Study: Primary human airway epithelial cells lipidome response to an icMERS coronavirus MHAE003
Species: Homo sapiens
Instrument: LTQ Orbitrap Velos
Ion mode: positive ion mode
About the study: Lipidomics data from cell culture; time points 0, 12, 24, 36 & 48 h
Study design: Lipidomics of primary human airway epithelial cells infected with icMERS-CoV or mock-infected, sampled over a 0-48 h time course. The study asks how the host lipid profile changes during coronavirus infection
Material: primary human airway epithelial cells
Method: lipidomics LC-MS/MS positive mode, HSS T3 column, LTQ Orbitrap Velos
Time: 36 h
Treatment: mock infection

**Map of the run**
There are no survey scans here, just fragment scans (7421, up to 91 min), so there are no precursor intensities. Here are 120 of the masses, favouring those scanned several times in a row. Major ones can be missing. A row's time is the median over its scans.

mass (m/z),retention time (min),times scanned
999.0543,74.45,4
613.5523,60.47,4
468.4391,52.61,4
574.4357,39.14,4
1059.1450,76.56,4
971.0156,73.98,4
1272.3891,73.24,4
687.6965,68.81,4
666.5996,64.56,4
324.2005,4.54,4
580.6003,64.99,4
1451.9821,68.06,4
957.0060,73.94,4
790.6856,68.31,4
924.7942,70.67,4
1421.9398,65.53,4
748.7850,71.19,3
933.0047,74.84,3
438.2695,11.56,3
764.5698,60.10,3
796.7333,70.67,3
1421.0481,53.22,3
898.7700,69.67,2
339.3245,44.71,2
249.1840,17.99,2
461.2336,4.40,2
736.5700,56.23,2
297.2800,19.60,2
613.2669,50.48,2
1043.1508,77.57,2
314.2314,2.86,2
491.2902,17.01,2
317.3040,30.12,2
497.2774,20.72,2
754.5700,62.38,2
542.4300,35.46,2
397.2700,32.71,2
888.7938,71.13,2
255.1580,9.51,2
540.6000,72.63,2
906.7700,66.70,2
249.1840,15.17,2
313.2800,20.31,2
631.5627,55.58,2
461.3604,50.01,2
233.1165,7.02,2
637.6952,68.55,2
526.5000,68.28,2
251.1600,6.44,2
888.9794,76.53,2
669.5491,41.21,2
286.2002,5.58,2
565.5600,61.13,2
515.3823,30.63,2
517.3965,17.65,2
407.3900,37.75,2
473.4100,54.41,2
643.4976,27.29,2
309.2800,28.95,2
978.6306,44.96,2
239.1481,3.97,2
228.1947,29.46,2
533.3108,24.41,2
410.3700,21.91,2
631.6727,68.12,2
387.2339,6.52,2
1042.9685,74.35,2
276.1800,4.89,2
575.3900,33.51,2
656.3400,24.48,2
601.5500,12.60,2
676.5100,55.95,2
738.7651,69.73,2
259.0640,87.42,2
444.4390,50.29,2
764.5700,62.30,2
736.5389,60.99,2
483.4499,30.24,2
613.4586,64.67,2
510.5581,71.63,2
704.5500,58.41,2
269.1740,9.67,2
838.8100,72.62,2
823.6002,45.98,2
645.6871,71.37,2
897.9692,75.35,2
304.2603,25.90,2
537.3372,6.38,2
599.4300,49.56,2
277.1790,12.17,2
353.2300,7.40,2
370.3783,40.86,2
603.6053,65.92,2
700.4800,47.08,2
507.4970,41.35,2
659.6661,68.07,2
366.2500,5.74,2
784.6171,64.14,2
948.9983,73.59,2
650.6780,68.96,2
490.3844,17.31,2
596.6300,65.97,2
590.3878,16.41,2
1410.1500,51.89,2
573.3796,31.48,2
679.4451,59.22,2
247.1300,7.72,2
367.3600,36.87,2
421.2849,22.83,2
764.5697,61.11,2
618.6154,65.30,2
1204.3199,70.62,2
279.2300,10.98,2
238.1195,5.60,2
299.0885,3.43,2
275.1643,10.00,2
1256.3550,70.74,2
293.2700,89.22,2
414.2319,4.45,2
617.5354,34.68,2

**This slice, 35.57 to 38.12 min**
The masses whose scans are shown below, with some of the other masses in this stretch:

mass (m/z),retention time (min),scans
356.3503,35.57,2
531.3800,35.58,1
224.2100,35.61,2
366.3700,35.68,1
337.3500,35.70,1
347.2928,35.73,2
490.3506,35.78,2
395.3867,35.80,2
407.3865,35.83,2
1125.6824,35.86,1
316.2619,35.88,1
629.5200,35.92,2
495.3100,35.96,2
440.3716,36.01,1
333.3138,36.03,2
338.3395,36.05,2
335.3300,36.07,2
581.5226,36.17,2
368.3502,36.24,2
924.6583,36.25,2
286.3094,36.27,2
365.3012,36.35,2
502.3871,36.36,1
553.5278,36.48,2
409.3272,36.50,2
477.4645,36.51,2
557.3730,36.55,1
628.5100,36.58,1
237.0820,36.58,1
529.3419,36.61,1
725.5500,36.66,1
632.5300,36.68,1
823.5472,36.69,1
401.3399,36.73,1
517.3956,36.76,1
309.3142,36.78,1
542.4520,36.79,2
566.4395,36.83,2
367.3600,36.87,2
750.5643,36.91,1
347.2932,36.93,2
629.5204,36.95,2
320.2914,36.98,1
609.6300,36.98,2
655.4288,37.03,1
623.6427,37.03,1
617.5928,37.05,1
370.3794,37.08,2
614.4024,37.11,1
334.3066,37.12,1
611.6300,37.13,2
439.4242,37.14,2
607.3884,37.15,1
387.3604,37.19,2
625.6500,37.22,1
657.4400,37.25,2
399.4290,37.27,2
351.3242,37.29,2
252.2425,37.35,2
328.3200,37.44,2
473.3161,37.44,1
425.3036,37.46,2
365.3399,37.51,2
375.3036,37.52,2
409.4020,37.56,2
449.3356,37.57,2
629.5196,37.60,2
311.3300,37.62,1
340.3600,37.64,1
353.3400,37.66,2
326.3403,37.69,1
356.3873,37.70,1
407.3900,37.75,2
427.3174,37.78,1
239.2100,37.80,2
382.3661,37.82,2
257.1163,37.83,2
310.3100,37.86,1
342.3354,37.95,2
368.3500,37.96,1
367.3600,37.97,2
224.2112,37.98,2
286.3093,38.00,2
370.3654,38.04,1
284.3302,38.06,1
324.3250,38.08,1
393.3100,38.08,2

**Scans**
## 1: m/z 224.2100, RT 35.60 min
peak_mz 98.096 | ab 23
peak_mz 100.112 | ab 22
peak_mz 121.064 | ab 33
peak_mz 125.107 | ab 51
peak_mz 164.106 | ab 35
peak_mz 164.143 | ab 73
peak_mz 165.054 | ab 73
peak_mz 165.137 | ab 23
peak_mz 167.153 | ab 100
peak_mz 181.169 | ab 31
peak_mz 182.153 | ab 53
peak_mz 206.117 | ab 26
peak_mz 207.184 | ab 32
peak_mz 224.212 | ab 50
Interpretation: Ion C13H26N3+, likely [M+H]+ of C13H25N3; structure open. This scan alone may not settle the call.
Peak assignments: m/z 98.096 C6H12N+ | m/z 100.112 C6H14N+ | m/z 125.107 C7H13N2+ | m/z 164.143 C11H18N+ | m/z 165.137 C10H17N2+ | m/z 167.153 C10H19N2+ | m/z 181.169 C11H21N2+ | m/z 207.184 C13H23N2+ | m/z 224.212 C13H26N3+ precursor

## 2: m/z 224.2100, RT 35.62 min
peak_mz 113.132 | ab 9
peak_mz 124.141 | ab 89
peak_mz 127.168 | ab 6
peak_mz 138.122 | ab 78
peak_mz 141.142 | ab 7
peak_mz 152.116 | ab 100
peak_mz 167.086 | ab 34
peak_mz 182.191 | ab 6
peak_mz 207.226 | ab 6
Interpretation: Best ion formula, uncertain: C13H26N3+. This scan alone may not settle the call. Much of the strong signal is not assigned to this ion.

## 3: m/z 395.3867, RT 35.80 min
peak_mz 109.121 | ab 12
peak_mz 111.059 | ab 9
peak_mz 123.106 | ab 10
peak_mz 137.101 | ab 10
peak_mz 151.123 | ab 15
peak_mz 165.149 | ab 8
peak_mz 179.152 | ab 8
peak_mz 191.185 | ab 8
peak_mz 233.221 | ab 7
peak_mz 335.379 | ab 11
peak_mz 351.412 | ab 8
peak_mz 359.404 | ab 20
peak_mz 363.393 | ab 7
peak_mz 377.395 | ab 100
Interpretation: The ion is C26H51O2+. This scan alone may not settle the call. Much of the strong signal is not assigned to this ion.

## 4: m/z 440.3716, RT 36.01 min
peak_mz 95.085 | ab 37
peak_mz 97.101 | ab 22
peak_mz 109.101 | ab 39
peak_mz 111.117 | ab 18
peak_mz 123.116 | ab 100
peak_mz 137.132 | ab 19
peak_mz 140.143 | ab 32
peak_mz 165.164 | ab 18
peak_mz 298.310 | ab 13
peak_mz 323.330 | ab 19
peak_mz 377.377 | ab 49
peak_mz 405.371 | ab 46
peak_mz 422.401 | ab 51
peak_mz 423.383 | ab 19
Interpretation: Best ion formula, uncertain: C26H50NO4+.
Peak assignments: m/z 95.085 C7H11+ | m/z 97.101 C7H13+ | m/z 109.101 C8H13+ | m/z 111.117 C8H15+ | m/z 123.116 C9H15+ | m/z 137.132 C10H17+ | m/z 140.143 C9H18N+ | m/z 165.164 C12H21+ | m/z 298.310 C19H40NO+ | m/z 323.330 C22H43O+

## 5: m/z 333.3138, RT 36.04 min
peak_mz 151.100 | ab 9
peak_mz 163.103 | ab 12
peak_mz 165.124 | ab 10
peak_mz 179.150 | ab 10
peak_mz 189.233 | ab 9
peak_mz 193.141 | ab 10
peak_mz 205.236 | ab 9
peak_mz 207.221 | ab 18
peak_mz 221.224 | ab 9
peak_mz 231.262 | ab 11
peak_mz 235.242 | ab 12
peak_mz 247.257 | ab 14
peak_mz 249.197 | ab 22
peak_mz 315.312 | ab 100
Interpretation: The ion is C23H41O+. This scan alone may not settle the call. Much of the strong signal is not assigned to this ion.

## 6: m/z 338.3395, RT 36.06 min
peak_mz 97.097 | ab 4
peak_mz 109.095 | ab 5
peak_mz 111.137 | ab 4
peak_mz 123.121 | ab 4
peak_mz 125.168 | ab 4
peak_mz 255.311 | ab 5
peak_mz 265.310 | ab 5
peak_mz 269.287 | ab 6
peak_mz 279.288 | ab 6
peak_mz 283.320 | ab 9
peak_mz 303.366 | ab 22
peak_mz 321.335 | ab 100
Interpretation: The ion is C22H44NO+. This scan alone may not settle the call. Much of the strong signal is not assigned to this ion.

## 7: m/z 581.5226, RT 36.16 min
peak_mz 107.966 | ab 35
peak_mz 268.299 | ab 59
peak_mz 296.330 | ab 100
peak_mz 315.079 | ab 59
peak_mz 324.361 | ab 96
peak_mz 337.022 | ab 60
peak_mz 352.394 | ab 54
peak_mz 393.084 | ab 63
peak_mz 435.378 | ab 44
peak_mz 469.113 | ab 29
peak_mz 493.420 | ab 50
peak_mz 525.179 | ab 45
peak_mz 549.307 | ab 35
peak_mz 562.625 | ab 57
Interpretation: Best ion formula, uncertain: C35H69N2O4+.

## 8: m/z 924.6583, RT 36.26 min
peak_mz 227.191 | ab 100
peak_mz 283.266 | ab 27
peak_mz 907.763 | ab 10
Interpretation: Best ion formula, uncertain: C48H94NO15+. Much of the strong signal is not assigned to this ion.

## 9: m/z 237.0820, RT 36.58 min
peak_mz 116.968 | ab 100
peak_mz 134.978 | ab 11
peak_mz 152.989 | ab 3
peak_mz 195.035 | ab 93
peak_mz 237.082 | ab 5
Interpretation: Reads as inorganic or metal-containing ion.

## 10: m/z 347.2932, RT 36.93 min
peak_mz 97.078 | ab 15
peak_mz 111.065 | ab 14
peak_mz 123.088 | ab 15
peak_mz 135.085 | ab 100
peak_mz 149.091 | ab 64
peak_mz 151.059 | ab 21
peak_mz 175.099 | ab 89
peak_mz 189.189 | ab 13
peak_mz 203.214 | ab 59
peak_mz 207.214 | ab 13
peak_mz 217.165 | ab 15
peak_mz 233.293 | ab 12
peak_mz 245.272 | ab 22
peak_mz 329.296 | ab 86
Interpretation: The ion is C23H39O2+. This scan alone may not settle the call. Much of the strong signal is not assigned to this ion.

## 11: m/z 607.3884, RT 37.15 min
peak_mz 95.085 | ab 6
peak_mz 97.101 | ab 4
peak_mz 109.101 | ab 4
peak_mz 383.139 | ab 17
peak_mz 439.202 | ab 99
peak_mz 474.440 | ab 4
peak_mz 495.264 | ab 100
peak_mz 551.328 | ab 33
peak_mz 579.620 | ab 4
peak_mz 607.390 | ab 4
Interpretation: Ion C38H56O4P+, likely [M+H]+ of C38H55O4P; structure open.
Peak assignments: m/z 95.085 C7H11+ | m/z 97.101 C7H13+ | m/z 109.101 C8H13+ | m/z 383.139 C22H24O4P+ | m/z 439.202 C26H32O4P+ | m/z 495.264 C30H40O4P+ | m/z 551.328 C34H48O4P+ | m/z 607.390 C38H56O4P+ precursor
Candidates for C38H55O4P [M+H]+, with the chance of each: 0.16 CC(C)(C)c1ccc(OP(=O)(Oc2ccc(C(C)(C)C)cc2C(C)(C)C)Oc2ccc(C(C)(C)C)cc2C(C)(C)C)cc1 (in silico) | 0.04 (2-tert-butylphenyl) bis(2,4-ditert-butylphenyl) phosphate, CC(C)(C)c1ccc(OP(=O)(Oc2ccccc2C(C)(C)C)Oc2ccc(C(C)(C)C)cc2C(C)(C)C)c(C(C)(C)C)c1 | 0.80 not listed

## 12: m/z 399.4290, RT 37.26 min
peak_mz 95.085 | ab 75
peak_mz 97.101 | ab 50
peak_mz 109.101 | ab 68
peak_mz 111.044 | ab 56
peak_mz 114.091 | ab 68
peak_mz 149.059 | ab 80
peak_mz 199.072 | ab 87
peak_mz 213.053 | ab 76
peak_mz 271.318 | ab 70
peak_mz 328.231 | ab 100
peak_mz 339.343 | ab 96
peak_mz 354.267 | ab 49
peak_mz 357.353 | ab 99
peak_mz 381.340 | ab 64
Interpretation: Fragments with one fitting formula: 109.101 C8H13+, 97.101 C7H13+, 95.085 C7H11+. No confident formula. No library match.

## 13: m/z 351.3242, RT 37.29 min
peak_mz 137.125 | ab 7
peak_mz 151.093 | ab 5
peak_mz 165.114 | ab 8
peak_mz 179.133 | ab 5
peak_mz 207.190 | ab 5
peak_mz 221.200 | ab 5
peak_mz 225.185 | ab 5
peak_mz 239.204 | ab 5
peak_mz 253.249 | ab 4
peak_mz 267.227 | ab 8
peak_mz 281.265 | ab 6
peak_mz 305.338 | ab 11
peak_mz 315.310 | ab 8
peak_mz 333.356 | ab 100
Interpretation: Best ion formula, uncertain: C23H43O2+. This scan alone may not settle the call. Much of the strong signal is not assigned to this ion.

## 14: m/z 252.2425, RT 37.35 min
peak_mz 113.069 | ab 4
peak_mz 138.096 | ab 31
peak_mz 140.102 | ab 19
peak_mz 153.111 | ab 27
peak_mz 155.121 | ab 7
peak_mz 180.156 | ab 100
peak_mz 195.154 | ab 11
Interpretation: The ion is C15H30N3+. This scan alone may not settle the call. Much of the strong signal is not assigned to this ion.

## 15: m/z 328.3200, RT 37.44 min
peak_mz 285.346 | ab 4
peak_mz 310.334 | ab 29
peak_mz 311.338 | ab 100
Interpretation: The ion is C20H42NO2+. Much of the strong signal is not assigned to this ion.

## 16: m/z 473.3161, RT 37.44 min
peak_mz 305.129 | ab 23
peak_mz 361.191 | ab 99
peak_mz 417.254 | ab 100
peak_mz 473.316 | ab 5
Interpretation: Ion C29H46O3P+, likely [M+H]+ of C29H45O3P; structure open. Class: Benzene and substituted derivatives.
Peak assignments: m/z 305.129 C17H22O3P+ | m/z 361.191 C21H30O3P+ | m/z 417.254 C25H38O3P+ | m/z 473.316 C29H46O3P+ precursor

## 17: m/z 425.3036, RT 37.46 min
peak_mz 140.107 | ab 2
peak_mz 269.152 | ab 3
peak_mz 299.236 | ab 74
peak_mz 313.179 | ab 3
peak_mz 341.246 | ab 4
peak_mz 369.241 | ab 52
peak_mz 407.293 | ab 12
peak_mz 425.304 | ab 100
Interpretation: The ion is C28H41O3+.
Peak assignments: m/z 299.236 C21H31O+ | m/z 313.179 C20H25O3+ | m/z 341.246 C23H33O2+ | m/z 369.241 C24H33O3+ | m/z 407.293 C28H39O2+ | m/z 425.304 C28H41O3+ precursor

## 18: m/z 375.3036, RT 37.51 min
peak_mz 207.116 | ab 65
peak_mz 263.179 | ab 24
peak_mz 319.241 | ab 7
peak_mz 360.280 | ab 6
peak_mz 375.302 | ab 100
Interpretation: Best ion formula, uncertain: C28H39+.
Peak assignments: m/z 207.116 C16H15+ | m/z 263.179 C20H23+ | m/z 319.241 C24H31+ | m/z 375.302 C28H39+ precursor

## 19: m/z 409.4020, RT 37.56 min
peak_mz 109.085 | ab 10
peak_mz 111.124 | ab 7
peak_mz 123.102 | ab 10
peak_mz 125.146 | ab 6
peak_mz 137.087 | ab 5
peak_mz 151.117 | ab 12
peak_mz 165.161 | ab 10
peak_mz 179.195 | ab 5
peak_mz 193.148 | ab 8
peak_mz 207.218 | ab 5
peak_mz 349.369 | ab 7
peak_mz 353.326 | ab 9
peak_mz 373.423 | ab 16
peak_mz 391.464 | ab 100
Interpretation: The ion is C27H53O2+. This scan alone may not settle the call. Much of the strong signal is not assigned to this ion.

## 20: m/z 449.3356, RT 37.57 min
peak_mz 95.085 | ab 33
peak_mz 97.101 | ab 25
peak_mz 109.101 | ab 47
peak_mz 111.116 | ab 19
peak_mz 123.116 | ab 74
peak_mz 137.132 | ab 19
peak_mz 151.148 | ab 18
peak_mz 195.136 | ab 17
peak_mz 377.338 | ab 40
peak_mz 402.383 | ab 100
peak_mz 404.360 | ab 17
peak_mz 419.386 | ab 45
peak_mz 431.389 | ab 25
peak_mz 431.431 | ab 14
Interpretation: Fragments with one fitting formula: 151.148 C11H19+, 137.132 C10H17+, 123.116 C9H15+, 111.116 C8H15+, 109.101 C8H13+, 97.101 C7H13+, 95.085 C7H11+. No confident formula. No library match.

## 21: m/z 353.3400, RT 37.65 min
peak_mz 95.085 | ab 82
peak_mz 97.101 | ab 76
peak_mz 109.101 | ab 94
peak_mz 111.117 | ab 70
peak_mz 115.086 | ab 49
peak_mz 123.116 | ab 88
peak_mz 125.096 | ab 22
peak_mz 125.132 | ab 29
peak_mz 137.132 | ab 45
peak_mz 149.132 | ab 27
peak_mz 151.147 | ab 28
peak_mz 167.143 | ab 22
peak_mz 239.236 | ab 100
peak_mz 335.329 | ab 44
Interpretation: Tentatively the lipid FA 23:1 (C23H44O2, [M+H]+).
Peak assignments: m/z 95.085 C7H11+ | m/z 97.101 C7H13+ | m/z 109.101 C8H13+ | m/z 111.117 C8H15+ | m/z 123.116 C9H15+ | m/z 125.096 C8H13O+ | m/z 125.132 C9H17+ | m/z 137.132 C10H17+ | m/z 149.132 C11H17+ | m/z 151.147 C11H19+ | m/z 167.143 C11H19O+ | m/z 239.236 C16H31O+ | m/z 335.329 C23H43O+

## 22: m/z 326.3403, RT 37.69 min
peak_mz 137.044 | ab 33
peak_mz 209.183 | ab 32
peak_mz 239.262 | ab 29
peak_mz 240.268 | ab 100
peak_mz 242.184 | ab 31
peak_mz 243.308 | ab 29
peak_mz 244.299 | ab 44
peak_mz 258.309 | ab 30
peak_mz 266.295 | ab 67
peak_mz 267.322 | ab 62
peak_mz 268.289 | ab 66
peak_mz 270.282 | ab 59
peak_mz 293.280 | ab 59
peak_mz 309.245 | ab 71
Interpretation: Best ion formula, uncertain: C21H44NO+.

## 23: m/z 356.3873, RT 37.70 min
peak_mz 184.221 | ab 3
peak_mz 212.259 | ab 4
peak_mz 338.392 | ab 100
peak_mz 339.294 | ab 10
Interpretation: Best ion formula, uncertain: C23H50NO+. This scan alone may not settle the call. Much of the strong signal is not assigned to this ion.

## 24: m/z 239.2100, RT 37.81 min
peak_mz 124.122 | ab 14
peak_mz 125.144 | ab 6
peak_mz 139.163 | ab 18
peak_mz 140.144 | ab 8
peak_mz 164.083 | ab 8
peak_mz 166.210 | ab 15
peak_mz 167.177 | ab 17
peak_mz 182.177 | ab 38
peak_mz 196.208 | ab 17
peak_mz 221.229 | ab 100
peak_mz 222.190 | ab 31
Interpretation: The ion is C14H27N2O+. This scan alone may not settle the call. Much of the strong signal is not assigned to this ion.

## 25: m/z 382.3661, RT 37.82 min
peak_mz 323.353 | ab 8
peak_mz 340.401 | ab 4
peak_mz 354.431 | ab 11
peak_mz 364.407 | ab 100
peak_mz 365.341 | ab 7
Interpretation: The ion is C24H48NO2+. This scan alone may not settle the call. Much of the strong signal is not assigned to this ion.

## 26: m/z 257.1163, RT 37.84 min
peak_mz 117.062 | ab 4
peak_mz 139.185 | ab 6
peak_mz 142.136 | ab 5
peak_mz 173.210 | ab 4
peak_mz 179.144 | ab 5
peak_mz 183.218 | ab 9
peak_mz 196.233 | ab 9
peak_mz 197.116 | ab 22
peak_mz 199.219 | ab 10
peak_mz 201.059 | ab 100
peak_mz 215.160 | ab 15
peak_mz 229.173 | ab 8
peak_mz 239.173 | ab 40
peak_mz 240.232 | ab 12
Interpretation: Best ion formula, uncertain: C16H17O3+. This scan alone may not settle the call. Much of the strong signal is not assigned to this ion.

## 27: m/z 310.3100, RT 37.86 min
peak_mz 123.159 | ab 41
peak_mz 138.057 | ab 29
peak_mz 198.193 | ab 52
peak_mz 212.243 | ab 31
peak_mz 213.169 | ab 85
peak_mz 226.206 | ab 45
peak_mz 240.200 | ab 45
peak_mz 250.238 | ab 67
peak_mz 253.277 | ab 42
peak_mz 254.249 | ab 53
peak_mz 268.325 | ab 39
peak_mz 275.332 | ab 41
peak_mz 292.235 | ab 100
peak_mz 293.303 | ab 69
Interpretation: Best ion formula, uncertain: C20H40NO+. This scan alone may not settle the call. Much of the strong signal is not assigned to this ion.

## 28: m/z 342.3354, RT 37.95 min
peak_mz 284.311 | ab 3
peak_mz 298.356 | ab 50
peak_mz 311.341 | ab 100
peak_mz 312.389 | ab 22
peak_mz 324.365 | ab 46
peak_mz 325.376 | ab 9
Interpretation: The ion is C21H44NO2+. This scan alone may not settle the call. Much of the strong signal is not assigned to this ion.

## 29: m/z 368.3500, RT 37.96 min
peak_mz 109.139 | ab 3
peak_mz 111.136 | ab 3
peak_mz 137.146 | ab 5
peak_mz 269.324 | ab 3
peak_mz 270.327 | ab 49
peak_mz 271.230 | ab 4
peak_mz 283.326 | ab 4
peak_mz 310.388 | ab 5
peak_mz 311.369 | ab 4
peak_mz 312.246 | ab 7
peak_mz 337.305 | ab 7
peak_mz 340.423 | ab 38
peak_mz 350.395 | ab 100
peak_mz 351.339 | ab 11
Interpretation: Best ion formula, uncertain: C23H46NO2+. This scan alone may not settle the call.

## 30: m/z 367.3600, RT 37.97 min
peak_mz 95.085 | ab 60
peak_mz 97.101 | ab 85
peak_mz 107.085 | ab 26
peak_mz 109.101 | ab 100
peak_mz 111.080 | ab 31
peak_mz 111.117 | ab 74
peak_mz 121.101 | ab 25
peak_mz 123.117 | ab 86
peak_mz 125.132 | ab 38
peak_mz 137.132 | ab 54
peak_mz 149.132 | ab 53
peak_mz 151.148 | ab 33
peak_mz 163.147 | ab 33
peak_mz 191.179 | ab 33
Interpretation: Fragments with one fitting formula: 163.147 C12H19+, 151.148 C11H19+, 149.132 C11H17+, 137.132 C10H17+, 125.132 C9H17+, 123.117 C9H15+, 121.101 C9H13+, 111.117 C8H15+, 109.101 C8H13+, 107.085 C8H11+, 97.101 C7H13+, 95.085 C7H11+. No confident formula. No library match.

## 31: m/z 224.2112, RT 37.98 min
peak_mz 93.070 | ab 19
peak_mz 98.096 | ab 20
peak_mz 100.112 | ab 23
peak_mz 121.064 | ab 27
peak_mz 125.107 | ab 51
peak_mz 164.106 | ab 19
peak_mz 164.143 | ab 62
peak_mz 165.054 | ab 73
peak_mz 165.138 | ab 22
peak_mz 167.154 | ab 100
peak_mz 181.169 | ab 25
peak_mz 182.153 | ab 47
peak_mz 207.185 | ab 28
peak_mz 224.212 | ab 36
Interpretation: Best ion formula, uncertain: C13H26N3+. The call may need more than this one scan.
Peak assignments: m/z 93.070 C7H9+ | m/z 98.096 C6H12N+ | m/z 100.112 C6H14N+ | m/z 125.107 C7H13N2+ | m/z 164.143 C11H18N+ | m/z 165.138 C10H17N2+ | m/z 167.154 C10H19N2+ | m/z 181.169 C11H21N2+ | m/z 207.185 C13H23N2+ | m/z 224.212 C13H26N3+ precursor

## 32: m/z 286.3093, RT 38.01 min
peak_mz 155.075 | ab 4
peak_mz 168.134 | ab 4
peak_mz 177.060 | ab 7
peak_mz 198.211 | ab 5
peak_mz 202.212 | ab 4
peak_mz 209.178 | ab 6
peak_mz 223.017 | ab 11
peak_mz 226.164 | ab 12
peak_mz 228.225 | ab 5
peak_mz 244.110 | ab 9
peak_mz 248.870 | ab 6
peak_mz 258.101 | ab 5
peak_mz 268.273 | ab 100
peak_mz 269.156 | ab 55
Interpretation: Best ion formula, uncertain: C18H40NO+.

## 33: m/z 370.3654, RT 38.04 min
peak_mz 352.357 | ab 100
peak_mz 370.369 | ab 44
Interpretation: [M+H]+ of C23H47NO2; a weak lead is 3-hydroxyoctadecanoyl amylamine, CCCCCCCCCCCCCCCC(O)CC(=O)NCCCCC or something close to it.
Peak assignments: m/z 352.357 C23H46NO+ | m/z 370.369 C23H48NO2+ precursor

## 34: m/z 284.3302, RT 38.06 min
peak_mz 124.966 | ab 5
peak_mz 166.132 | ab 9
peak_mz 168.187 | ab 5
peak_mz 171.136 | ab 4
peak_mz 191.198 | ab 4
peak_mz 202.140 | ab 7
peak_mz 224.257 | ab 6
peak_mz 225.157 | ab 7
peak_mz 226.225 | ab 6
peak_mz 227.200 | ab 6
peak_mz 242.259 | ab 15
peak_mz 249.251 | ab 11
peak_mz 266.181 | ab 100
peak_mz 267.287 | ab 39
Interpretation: Best ion formula, uncertain: C19H42N+. Much of the strong signal is not assigned to this ion.

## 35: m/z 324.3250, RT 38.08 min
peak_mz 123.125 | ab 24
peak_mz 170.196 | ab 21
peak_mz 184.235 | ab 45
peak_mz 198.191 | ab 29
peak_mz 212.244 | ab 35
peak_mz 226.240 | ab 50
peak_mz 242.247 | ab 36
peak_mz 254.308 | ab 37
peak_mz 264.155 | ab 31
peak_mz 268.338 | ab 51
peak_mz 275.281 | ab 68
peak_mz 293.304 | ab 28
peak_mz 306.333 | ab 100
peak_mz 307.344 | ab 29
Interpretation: Best ion formula, uncertain: C21H42NO+. Much of the strong signal is not assigned to this ion.

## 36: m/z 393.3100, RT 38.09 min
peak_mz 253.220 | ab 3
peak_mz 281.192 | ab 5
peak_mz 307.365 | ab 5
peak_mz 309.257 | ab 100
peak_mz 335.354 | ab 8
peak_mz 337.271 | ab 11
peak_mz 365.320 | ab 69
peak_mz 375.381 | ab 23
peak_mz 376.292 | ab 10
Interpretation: Best ion formula, uncertain: C23H41N2O3+.

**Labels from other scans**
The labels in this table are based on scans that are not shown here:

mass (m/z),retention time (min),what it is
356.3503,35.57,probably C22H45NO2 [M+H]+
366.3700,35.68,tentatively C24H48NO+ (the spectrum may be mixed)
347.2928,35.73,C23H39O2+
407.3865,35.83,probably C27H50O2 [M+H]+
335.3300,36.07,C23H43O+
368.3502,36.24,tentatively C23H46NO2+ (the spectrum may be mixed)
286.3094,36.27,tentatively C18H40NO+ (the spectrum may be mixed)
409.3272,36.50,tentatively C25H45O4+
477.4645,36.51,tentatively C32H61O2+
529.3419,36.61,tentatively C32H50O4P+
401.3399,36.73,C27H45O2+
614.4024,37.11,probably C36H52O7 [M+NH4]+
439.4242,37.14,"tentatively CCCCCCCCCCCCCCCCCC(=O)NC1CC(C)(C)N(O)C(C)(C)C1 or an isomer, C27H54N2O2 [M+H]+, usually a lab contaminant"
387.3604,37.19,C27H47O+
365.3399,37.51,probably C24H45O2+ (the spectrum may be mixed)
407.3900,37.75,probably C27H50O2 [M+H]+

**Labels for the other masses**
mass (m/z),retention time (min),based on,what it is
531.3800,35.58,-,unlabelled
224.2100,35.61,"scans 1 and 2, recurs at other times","probably C13H25N3 [M+H]+ (perhaps background, or a peak's tail)"
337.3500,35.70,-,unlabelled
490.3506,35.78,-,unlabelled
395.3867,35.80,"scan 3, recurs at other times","probably C26H51O2+ (the spectrum may be mixed) (perhaps background, or a peak's tail)"
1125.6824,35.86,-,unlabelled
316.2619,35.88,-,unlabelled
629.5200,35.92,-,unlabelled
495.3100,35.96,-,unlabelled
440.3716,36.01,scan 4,tentatively C26H50NO4+
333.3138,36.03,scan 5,probably C23H41O+ (the spectrum may be mixed)
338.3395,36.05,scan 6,probably C22H44NO+ (the spectrum may be mixed)
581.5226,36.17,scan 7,tentatively C35H69N2O4+
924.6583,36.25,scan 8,tentatively C48H94NO15+ (the spectrum may be mixed)
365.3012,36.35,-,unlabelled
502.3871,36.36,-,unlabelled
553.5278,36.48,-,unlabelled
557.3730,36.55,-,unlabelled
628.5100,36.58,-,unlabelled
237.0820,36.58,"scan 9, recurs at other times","probably an inorganic or metal-containing ion (perhaps background, or a peak's tail)"
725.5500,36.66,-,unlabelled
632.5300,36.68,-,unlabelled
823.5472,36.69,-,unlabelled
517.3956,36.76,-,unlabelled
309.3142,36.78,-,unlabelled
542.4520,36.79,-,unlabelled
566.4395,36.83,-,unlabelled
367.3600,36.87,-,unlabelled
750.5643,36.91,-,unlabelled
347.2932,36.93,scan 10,probably C23H39O2+ (the spectrum may be mixed)
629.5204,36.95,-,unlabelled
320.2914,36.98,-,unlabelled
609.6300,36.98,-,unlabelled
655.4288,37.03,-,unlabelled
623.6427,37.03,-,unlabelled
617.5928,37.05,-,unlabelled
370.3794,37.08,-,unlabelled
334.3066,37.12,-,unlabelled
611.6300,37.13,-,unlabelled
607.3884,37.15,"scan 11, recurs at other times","probably C38H55O4P [M+H]+ (perhaps background, or a peak's tail)"
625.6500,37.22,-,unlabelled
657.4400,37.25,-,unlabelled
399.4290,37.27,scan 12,unlabelled
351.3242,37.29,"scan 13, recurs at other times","tentatively C23H43O2+ (the spectrum may be mixed) (perhaps background, or a peak's tail)"
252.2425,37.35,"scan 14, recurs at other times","probably C15H30N3+ (the spectrum may be mixed) (perhaps background, or a peak's tail)"
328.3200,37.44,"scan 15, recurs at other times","probably C20H42NO2+ (the spectrum may be mixed) (perhaps background, or a peak's tail)"
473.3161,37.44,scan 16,probably C29H45O3P [M+H]+
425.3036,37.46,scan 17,C28H41O3+
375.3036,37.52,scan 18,tentatively C28H39+
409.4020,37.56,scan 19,probably C27H53O2+ (the spectrum may be mixed)
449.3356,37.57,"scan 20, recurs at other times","unlabelled (perhaps background, or a peak's tail)"
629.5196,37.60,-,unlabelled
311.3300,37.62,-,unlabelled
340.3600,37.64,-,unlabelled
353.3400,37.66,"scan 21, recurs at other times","tentatively FA 23:1, C23H44O2 [M+H]+ (perhaps background, or a peak's tail)"
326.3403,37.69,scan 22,tentatively C21H44NO+
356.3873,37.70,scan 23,tentatively C23H50NO+ (the spectrum may be mixed)
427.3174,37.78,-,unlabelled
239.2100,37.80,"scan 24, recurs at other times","probably C14H27N2O+ (the spectrum may be mixed) (perhaps background, or a peak's tail)"
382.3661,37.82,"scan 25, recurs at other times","probably C24H48NO2+ (the spectrum may be mixed) (perhaps background, or a peak's tail)"
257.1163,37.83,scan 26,tentatively C16H17O3+ (the spectrum may be mixed)
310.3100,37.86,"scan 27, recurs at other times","tentatively C20H40NO+ (the spectrum may be mixed) (perhaps background, or a peak's tail)"
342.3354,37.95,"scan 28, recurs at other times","probably C21H44NO2+ (the spectrum may be mixed) (perhaps background, or a peak's tail)"
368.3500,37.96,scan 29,tentatively C23H46NO2+
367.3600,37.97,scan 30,unlabelled
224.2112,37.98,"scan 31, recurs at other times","tentatively C13H26N3+ (perhaps background, or a peak's tail)"
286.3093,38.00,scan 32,tentatively C18H40NO+
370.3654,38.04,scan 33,"tentatively 3-hydroxyoctadecanoyl amylamine or an isomer, C23H47NO2 [M+H]+"
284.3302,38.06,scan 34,tentatively C19H42N+ (the spectrum may be mixed)
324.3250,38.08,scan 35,tentatively C21H42NO+ (the spectrum may be mixed)
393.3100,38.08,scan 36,tentatively C23H41N2O3+